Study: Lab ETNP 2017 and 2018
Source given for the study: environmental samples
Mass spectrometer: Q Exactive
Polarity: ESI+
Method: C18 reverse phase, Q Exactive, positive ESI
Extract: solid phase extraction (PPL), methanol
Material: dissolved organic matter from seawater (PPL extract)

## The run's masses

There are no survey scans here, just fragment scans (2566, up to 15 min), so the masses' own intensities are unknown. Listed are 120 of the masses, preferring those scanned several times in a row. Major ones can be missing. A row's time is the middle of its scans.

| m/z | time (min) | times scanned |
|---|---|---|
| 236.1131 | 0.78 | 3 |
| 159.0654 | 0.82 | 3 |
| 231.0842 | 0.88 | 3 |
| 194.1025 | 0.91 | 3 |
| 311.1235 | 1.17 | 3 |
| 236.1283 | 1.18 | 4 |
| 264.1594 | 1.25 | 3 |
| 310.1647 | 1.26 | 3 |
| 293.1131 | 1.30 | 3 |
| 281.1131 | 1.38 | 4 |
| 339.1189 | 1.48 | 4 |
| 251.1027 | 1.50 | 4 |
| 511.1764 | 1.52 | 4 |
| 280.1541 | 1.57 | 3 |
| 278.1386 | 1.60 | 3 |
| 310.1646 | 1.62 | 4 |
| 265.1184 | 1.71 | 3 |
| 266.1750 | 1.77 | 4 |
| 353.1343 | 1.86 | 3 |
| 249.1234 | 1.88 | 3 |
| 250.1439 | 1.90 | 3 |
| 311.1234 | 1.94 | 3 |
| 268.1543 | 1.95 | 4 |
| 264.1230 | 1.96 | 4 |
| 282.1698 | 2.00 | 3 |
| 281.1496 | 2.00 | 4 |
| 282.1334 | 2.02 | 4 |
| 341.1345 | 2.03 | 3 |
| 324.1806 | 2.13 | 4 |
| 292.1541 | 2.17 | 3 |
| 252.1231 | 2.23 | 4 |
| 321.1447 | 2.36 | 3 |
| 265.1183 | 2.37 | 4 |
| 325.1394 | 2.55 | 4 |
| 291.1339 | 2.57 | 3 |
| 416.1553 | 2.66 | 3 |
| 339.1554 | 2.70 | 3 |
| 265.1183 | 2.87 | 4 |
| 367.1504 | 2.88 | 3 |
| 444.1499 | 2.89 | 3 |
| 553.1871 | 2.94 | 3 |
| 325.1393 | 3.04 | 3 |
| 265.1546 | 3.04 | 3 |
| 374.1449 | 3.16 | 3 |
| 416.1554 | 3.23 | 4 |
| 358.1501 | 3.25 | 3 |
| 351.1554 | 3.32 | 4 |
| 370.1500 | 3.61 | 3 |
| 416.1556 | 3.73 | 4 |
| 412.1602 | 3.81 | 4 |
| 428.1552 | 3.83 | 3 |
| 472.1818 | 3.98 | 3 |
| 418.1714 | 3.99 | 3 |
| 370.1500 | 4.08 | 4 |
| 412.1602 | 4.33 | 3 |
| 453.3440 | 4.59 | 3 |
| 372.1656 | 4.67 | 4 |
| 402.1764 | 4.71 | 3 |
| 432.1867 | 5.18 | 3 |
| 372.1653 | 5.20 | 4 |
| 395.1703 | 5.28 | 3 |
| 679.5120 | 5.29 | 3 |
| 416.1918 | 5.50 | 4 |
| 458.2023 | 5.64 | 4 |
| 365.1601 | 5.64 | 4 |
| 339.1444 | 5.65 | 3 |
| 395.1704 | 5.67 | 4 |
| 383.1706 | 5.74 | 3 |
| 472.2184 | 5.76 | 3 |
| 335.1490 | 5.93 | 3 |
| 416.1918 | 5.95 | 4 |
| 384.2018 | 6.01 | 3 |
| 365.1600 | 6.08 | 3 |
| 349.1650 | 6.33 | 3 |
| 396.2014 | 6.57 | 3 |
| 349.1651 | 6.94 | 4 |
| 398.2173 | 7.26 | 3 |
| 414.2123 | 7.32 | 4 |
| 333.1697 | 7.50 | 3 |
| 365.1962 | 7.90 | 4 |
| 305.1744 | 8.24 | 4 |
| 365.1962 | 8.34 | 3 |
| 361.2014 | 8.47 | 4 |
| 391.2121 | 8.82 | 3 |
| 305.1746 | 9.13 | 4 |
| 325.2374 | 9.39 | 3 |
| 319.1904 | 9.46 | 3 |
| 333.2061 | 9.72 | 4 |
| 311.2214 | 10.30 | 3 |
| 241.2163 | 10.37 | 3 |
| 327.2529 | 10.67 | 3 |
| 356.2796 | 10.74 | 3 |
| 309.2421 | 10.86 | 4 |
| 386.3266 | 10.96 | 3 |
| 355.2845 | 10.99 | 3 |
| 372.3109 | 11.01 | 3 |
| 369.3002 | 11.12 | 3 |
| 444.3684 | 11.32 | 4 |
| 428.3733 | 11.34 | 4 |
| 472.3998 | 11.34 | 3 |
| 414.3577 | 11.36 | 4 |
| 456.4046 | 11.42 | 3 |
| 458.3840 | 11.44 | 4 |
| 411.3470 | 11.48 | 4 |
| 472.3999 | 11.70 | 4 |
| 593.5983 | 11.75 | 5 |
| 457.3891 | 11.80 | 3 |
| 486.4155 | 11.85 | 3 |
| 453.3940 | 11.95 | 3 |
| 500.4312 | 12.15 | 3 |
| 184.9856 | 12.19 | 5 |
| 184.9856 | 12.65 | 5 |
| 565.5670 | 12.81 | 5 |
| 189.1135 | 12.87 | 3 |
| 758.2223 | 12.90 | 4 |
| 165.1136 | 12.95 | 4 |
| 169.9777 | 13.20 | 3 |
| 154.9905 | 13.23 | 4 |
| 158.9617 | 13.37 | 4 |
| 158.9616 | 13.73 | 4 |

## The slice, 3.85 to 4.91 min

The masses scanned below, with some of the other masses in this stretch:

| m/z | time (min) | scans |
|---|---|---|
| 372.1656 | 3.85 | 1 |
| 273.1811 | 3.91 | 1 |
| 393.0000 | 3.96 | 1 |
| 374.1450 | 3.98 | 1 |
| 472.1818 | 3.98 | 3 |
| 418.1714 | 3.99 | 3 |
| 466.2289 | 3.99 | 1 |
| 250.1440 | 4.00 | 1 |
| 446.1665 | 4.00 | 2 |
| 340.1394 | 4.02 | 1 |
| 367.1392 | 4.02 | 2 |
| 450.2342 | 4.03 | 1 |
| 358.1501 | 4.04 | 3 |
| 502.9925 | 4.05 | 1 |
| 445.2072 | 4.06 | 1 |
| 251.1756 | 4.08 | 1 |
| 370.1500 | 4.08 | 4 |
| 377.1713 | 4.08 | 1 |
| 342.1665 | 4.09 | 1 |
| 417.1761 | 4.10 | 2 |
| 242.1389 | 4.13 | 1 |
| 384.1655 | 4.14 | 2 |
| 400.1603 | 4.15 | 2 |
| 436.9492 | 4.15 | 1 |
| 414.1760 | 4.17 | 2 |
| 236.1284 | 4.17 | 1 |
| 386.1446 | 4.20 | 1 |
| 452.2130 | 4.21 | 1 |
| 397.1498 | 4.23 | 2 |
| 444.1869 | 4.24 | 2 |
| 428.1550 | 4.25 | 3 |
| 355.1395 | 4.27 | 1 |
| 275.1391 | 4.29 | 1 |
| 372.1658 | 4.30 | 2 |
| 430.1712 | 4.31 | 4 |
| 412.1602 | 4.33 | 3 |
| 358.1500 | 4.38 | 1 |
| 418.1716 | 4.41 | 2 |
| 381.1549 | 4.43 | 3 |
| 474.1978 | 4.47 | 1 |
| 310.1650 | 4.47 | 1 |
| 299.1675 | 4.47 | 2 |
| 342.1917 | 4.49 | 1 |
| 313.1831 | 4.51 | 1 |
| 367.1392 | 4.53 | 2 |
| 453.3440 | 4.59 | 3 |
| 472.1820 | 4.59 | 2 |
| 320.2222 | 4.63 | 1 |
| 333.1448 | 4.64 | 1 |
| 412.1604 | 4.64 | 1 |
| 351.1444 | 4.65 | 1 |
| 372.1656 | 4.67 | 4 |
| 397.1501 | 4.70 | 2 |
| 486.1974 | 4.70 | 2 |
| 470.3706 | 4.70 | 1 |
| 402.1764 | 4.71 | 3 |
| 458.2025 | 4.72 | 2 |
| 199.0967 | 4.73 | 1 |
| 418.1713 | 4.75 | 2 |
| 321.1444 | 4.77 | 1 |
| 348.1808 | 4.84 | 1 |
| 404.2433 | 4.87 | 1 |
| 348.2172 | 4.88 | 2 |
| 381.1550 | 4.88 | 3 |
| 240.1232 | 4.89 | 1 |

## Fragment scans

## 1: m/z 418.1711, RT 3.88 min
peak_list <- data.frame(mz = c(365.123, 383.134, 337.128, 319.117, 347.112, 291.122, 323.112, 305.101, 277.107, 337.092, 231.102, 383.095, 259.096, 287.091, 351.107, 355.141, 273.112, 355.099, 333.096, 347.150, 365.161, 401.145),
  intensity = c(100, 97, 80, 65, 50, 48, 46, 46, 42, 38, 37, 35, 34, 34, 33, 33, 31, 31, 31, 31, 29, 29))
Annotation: C18H28NO10+; most likely C18H24O10 as [M+NH4]+. No structure assigned. Confidence 0.93.

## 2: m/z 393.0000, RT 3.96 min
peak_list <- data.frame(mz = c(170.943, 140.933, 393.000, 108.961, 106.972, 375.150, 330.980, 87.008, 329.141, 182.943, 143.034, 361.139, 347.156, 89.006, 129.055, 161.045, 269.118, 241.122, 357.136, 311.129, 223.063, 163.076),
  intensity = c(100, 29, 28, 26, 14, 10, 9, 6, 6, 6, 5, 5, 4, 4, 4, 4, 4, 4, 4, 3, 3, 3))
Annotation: Fragments with one fitting formula: 143.034 C6H7O4+, 87.008 C3H3O3+.

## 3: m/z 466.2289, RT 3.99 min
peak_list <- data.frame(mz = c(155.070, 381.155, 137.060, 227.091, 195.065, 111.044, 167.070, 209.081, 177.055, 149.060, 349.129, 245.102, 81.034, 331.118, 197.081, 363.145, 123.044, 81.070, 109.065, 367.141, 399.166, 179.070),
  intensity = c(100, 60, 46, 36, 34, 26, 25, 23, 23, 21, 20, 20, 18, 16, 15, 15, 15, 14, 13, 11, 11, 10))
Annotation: C20H36NO11+; most likely C20H32O11 as [M+NH4]+. No structure assigned. Confidence 0.99.

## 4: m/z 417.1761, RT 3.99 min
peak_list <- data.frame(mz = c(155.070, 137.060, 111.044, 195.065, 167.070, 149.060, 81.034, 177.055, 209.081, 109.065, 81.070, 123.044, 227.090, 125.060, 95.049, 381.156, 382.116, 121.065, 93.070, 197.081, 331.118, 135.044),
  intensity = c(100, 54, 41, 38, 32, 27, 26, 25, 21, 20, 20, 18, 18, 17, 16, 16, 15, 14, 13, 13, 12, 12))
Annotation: C19H29O10+; most likely C19H28O10 as [M+H]+. No structure assigned. Confidence 0.92.

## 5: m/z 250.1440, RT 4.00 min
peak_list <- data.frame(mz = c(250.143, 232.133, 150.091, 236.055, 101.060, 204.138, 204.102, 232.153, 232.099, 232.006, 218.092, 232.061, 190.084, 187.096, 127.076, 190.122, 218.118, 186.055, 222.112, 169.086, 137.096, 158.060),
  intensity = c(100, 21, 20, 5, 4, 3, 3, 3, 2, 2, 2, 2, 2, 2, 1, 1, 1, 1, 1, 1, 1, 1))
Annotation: Composition C14H20NO3+; not identified further. Confidence 1.00.

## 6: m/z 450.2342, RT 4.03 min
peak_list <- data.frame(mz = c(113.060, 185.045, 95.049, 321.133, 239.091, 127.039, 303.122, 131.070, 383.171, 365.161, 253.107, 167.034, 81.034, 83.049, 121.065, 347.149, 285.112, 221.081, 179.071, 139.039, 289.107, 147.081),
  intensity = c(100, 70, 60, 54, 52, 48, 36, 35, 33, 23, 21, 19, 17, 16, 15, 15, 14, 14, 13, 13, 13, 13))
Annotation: Fragments with one fitting formula: 131.070 C6H11O3+, 127.039 C6H7O3+, 113.060 C6H9O2+, 95.049 C6H7O+, 81.034 C5H5O+.

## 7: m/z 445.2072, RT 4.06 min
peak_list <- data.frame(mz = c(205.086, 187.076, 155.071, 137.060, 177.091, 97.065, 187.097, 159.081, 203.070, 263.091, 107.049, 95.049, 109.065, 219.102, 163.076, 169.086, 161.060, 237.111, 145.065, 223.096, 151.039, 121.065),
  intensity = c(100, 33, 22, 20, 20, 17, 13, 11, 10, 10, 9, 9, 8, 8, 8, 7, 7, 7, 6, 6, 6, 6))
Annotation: Level 4: C21H32O10 | [M+H]+.

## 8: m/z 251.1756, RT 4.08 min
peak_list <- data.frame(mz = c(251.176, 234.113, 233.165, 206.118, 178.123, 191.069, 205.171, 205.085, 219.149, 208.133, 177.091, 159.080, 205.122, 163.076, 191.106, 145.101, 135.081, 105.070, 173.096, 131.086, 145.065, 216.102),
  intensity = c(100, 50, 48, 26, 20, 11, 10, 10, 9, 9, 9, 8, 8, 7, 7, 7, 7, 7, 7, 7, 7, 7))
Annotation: Composition C14H23N2O2+; not identified further. Confidence 0.99.

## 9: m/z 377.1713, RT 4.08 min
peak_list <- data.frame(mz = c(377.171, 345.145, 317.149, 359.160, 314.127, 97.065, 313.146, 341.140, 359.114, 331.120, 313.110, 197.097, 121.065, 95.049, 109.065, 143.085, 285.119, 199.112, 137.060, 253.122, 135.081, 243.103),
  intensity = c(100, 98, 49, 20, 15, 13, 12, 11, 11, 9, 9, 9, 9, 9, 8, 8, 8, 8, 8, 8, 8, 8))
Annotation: C19H25N2O6+; most likely C19H24N2O6 as [M+H]+. No structure assigned. This scan alone may not settle the call. Confidence 0.89.

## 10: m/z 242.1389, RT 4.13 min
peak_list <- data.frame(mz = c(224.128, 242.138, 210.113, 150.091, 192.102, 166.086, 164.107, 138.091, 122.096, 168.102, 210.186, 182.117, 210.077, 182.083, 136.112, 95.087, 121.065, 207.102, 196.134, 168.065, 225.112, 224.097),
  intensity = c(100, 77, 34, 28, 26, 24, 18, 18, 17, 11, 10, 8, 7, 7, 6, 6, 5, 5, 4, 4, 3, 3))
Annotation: C12H20NO4+; most likely C12H19NO4 as [M+H]+. No structure assigned. Confidence 0.91.

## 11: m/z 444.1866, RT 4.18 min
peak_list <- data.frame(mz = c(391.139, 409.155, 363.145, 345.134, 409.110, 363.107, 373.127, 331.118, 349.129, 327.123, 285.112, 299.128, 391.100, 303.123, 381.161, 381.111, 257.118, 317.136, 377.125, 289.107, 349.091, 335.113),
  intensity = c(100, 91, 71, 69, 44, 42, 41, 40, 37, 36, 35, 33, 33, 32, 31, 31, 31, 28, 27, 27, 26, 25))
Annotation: C20H30NO10+; most likely C20H26O10 as [M+NH4]+. No structure assigned. Confidence 0.96.

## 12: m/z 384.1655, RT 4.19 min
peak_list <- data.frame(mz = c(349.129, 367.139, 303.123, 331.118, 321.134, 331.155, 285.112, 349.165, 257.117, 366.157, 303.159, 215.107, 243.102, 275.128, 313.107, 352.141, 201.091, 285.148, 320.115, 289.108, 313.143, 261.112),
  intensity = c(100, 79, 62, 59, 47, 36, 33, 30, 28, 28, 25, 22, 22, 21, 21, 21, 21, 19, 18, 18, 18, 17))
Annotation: C18H26NO8+; most likely C18H22O8 as [M+NH4]+. No structure assigned. Confidence 0.96.

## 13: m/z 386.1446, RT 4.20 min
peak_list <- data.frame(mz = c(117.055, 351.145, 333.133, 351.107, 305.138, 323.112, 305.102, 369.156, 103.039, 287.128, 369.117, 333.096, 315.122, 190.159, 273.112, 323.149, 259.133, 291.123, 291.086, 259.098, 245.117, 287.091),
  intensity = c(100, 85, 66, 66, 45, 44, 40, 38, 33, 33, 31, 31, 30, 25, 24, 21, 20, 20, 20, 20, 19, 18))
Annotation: Composition C17H24NO9+; not identified further. Confidence 0.99.

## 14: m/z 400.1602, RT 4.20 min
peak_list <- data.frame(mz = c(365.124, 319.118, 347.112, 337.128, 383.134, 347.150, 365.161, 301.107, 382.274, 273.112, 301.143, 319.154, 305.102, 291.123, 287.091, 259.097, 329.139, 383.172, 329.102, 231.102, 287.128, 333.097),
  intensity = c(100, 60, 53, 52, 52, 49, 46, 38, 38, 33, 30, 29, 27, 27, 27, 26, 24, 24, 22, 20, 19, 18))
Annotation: C18H26NO9+; most likely C18H22O9 as [M+NH4]+. No structure assigned. Confidence 0.97.

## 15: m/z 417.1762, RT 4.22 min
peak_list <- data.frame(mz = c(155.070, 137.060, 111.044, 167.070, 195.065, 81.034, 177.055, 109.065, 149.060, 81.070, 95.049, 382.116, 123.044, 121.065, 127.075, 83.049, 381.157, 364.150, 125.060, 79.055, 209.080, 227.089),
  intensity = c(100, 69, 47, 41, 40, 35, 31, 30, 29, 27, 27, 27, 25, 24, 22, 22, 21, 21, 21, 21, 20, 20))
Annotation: C19H29O10+; most likely C19H28O10 as [M+H]+. No structure assigned. Confidence 0.91.

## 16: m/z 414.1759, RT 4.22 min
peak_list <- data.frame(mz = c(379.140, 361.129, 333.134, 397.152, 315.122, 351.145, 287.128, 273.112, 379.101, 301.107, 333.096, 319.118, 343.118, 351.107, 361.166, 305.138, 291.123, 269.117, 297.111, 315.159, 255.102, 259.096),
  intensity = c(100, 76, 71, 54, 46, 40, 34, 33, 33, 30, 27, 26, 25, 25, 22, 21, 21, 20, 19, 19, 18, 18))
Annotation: Composition C19H28NO9+; not identified further. Confidence 1.00.

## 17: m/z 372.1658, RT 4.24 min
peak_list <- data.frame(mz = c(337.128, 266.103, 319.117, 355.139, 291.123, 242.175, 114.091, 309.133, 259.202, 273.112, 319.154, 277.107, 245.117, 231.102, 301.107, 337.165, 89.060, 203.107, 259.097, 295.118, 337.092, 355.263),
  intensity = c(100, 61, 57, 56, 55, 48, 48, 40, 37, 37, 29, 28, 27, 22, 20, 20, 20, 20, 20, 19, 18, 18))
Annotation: Composition C17H26NO8+; not identified further. Confidence 1.00.

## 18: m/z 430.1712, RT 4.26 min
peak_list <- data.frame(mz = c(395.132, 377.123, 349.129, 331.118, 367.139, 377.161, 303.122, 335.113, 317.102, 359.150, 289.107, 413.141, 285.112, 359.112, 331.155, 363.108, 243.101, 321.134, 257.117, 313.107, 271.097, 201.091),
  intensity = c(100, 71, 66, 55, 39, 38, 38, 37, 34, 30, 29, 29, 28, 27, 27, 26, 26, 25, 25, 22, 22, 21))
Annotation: C19H28NO10+; most likely C19H24O10 as [M+NH4]+. No structure assigned. Confidence 0.96.

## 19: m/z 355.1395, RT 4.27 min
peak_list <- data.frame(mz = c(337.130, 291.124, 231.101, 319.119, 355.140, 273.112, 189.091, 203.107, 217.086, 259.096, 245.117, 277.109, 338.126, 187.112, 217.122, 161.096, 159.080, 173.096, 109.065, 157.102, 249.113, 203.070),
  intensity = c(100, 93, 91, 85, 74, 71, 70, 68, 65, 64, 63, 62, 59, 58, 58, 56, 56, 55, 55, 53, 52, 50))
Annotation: C17H23O8+; most likely C17H22O8 as [M+H]+. No structure assigned. Confidence 0.91.

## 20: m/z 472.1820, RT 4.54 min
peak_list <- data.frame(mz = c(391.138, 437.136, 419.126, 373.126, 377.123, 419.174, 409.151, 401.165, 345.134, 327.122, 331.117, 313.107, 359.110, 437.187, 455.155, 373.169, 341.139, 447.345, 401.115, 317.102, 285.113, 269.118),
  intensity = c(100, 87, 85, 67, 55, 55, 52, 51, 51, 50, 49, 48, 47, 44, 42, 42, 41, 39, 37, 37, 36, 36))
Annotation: C21H30NO11+; most likely C21H26O11 as [M+NH4]+. No structure assigned. Confidence 0.88.

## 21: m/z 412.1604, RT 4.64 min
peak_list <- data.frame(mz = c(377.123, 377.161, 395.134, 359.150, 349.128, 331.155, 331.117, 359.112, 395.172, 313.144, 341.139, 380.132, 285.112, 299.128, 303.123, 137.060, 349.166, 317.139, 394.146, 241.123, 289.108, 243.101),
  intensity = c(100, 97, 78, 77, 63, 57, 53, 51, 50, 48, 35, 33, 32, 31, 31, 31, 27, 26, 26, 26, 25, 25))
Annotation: C19H26NO9+; most likely C19H22O9 as [M+NH4]+. No structure assigned. Confidence 0.89.

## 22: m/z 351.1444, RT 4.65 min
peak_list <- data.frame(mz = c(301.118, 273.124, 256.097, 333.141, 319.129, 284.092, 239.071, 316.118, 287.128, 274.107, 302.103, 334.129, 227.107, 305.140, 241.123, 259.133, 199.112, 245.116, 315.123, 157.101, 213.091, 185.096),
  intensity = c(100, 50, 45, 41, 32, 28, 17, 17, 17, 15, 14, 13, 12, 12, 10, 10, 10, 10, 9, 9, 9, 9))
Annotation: Composition C18H23O7+; not identified further. This scan alone may not settle the call. Some main peaks are unassigned, so the spectrum may be mixed.

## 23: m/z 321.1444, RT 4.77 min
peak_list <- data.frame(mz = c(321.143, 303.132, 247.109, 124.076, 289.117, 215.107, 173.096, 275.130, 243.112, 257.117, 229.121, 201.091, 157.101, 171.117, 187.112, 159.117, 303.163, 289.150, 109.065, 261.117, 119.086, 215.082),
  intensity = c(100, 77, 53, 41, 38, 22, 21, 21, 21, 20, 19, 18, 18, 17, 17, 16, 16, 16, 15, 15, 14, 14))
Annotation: Losses from the precursor: CH4O to 289.117. Fragments with one fitting formula: 171.117 C13H15+, 159.117 C12H15+, 157.101 C12H13+, 124.076 C7H10NO+, 109.065 C7H9O+.

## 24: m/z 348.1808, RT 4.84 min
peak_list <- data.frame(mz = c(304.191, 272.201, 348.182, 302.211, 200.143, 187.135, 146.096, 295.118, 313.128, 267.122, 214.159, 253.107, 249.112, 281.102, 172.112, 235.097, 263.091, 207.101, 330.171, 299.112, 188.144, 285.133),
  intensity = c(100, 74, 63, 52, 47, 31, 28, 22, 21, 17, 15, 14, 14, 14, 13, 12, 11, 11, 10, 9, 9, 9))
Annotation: Ion formula probably C19H26NO5+. This scan alone may not settle the call. Confidence 0.78.
Candidates for C19H25NO5 [M+H]+, with the chance of each: Nigrosporapyrone B, CC1C=CC2C(O)CCCC2C1c1cc(NCCO)c(C=O)c(=O)o1 0.08; Nigrosporapyrone C, CC1C=CC2CC(O)CCC2C1c1cc(NCCO)c(C=O)c(=O)o1 0.03; other 0.89

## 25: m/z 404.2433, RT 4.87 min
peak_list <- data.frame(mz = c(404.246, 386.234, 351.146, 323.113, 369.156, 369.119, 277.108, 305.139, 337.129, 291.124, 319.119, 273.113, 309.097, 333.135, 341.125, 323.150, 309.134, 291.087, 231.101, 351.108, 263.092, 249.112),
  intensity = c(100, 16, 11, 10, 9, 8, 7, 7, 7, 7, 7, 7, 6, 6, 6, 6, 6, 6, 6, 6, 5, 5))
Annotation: C23H34NO5+; most likely C23H33NO5 as [M+H]+. No structure assigned. This scan alone may not settle the call. Confidence 0.76.

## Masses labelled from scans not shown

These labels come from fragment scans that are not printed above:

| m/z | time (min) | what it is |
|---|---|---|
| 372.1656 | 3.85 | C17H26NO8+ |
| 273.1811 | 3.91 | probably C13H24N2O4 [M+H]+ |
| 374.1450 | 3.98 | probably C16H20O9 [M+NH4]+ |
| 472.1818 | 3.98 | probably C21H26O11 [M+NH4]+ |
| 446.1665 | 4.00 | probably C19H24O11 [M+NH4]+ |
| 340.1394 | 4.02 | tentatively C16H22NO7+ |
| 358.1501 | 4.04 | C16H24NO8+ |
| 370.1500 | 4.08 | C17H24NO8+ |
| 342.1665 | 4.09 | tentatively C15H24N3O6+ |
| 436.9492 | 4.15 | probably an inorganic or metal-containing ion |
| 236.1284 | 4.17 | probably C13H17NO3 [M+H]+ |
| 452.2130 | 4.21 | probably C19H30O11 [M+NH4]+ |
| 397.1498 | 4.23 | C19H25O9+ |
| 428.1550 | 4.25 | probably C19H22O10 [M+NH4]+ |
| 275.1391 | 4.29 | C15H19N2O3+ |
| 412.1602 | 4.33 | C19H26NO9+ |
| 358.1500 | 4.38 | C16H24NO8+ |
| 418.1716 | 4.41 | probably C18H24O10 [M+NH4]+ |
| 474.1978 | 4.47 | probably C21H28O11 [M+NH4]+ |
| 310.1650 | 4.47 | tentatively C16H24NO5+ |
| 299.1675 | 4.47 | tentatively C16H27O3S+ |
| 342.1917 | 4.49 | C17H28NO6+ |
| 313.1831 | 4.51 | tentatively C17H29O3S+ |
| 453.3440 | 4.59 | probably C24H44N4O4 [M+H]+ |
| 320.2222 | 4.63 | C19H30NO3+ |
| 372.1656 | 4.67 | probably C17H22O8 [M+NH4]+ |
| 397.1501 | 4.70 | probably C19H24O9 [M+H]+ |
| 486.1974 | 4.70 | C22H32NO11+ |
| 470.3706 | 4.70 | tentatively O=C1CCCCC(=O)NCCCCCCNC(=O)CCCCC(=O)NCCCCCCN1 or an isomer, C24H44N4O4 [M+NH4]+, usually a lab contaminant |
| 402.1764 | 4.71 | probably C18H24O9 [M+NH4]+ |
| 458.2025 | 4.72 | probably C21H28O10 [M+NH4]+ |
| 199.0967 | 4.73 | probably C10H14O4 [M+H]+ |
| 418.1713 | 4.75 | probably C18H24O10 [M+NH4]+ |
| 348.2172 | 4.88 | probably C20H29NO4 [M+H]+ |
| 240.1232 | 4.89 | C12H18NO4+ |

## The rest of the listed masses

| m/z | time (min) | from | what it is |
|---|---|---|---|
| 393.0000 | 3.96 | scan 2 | no label |
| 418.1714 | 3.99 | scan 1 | probably C18H24O10 [M+NH4]+ |
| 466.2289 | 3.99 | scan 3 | probably C20H32O11 [M+NH4]+ |
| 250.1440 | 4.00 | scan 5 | C14H20NO3+ |
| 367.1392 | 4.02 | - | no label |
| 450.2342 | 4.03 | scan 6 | no label |
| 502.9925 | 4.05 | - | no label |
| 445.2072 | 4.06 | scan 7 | probably C21H32O10 [M+H]+ |
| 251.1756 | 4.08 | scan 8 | C14H23N2O2+ |
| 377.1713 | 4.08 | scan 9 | probably C19H24N2O6 [M+H]+ |
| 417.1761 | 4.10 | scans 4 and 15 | probably C19H28O10 [M+H]+ |
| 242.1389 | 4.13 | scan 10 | probably C12H19NO4 [M+H]+ |
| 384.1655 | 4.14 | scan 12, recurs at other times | probably C18H22O8 [M+NH4]+ (perhaps background, or a peak's tail) |
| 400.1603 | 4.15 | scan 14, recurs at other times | probably C18H22O9 [M+NH4]+ (perhaps background, or a peak's tail) |
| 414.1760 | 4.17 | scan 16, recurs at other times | C19H28NO9+ (perhaps background, or a peak's tail) |
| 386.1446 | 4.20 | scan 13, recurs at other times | C17H24NO9+ (perhaps background, or a peak's tail) |
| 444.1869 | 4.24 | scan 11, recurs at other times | probably C20H26O10 [M+NH4]+ (perhaps background, or a peak's tail) |
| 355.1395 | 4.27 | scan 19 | probably C17H22O8 [M+H]+ |
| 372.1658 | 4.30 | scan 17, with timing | probably [M+NH4]+ of the molecule that gives 355.1395 (C17H22O8) |
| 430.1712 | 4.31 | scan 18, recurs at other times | probably C19H24O10 [M+NH4]+ (perhaps background, or a peak's tail) |
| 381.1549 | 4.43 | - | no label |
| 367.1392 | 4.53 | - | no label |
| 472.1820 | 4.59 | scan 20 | probably C21H26O11 [M+NH4]+ |
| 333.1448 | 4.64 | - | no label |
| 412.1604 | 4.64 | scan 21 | probably C19H22O9 [M+NH4]+ |
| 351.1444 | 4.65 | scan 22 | probably C18H23O7+ (the spectrum may be mixed) |
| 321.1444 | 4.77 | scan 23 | no label |
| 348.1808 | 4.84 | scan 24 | tentatively C19H26NO5+ |
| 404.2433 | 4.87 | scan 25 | probably C23H33NO5 [M+H]+ |
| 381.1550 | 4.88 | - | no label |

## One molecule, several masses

- At 4.27 min, 2 masses probably come from one molecule, C17H22O8: 355.1395 [M+H]+ and 372.1658 [M+NH4]+.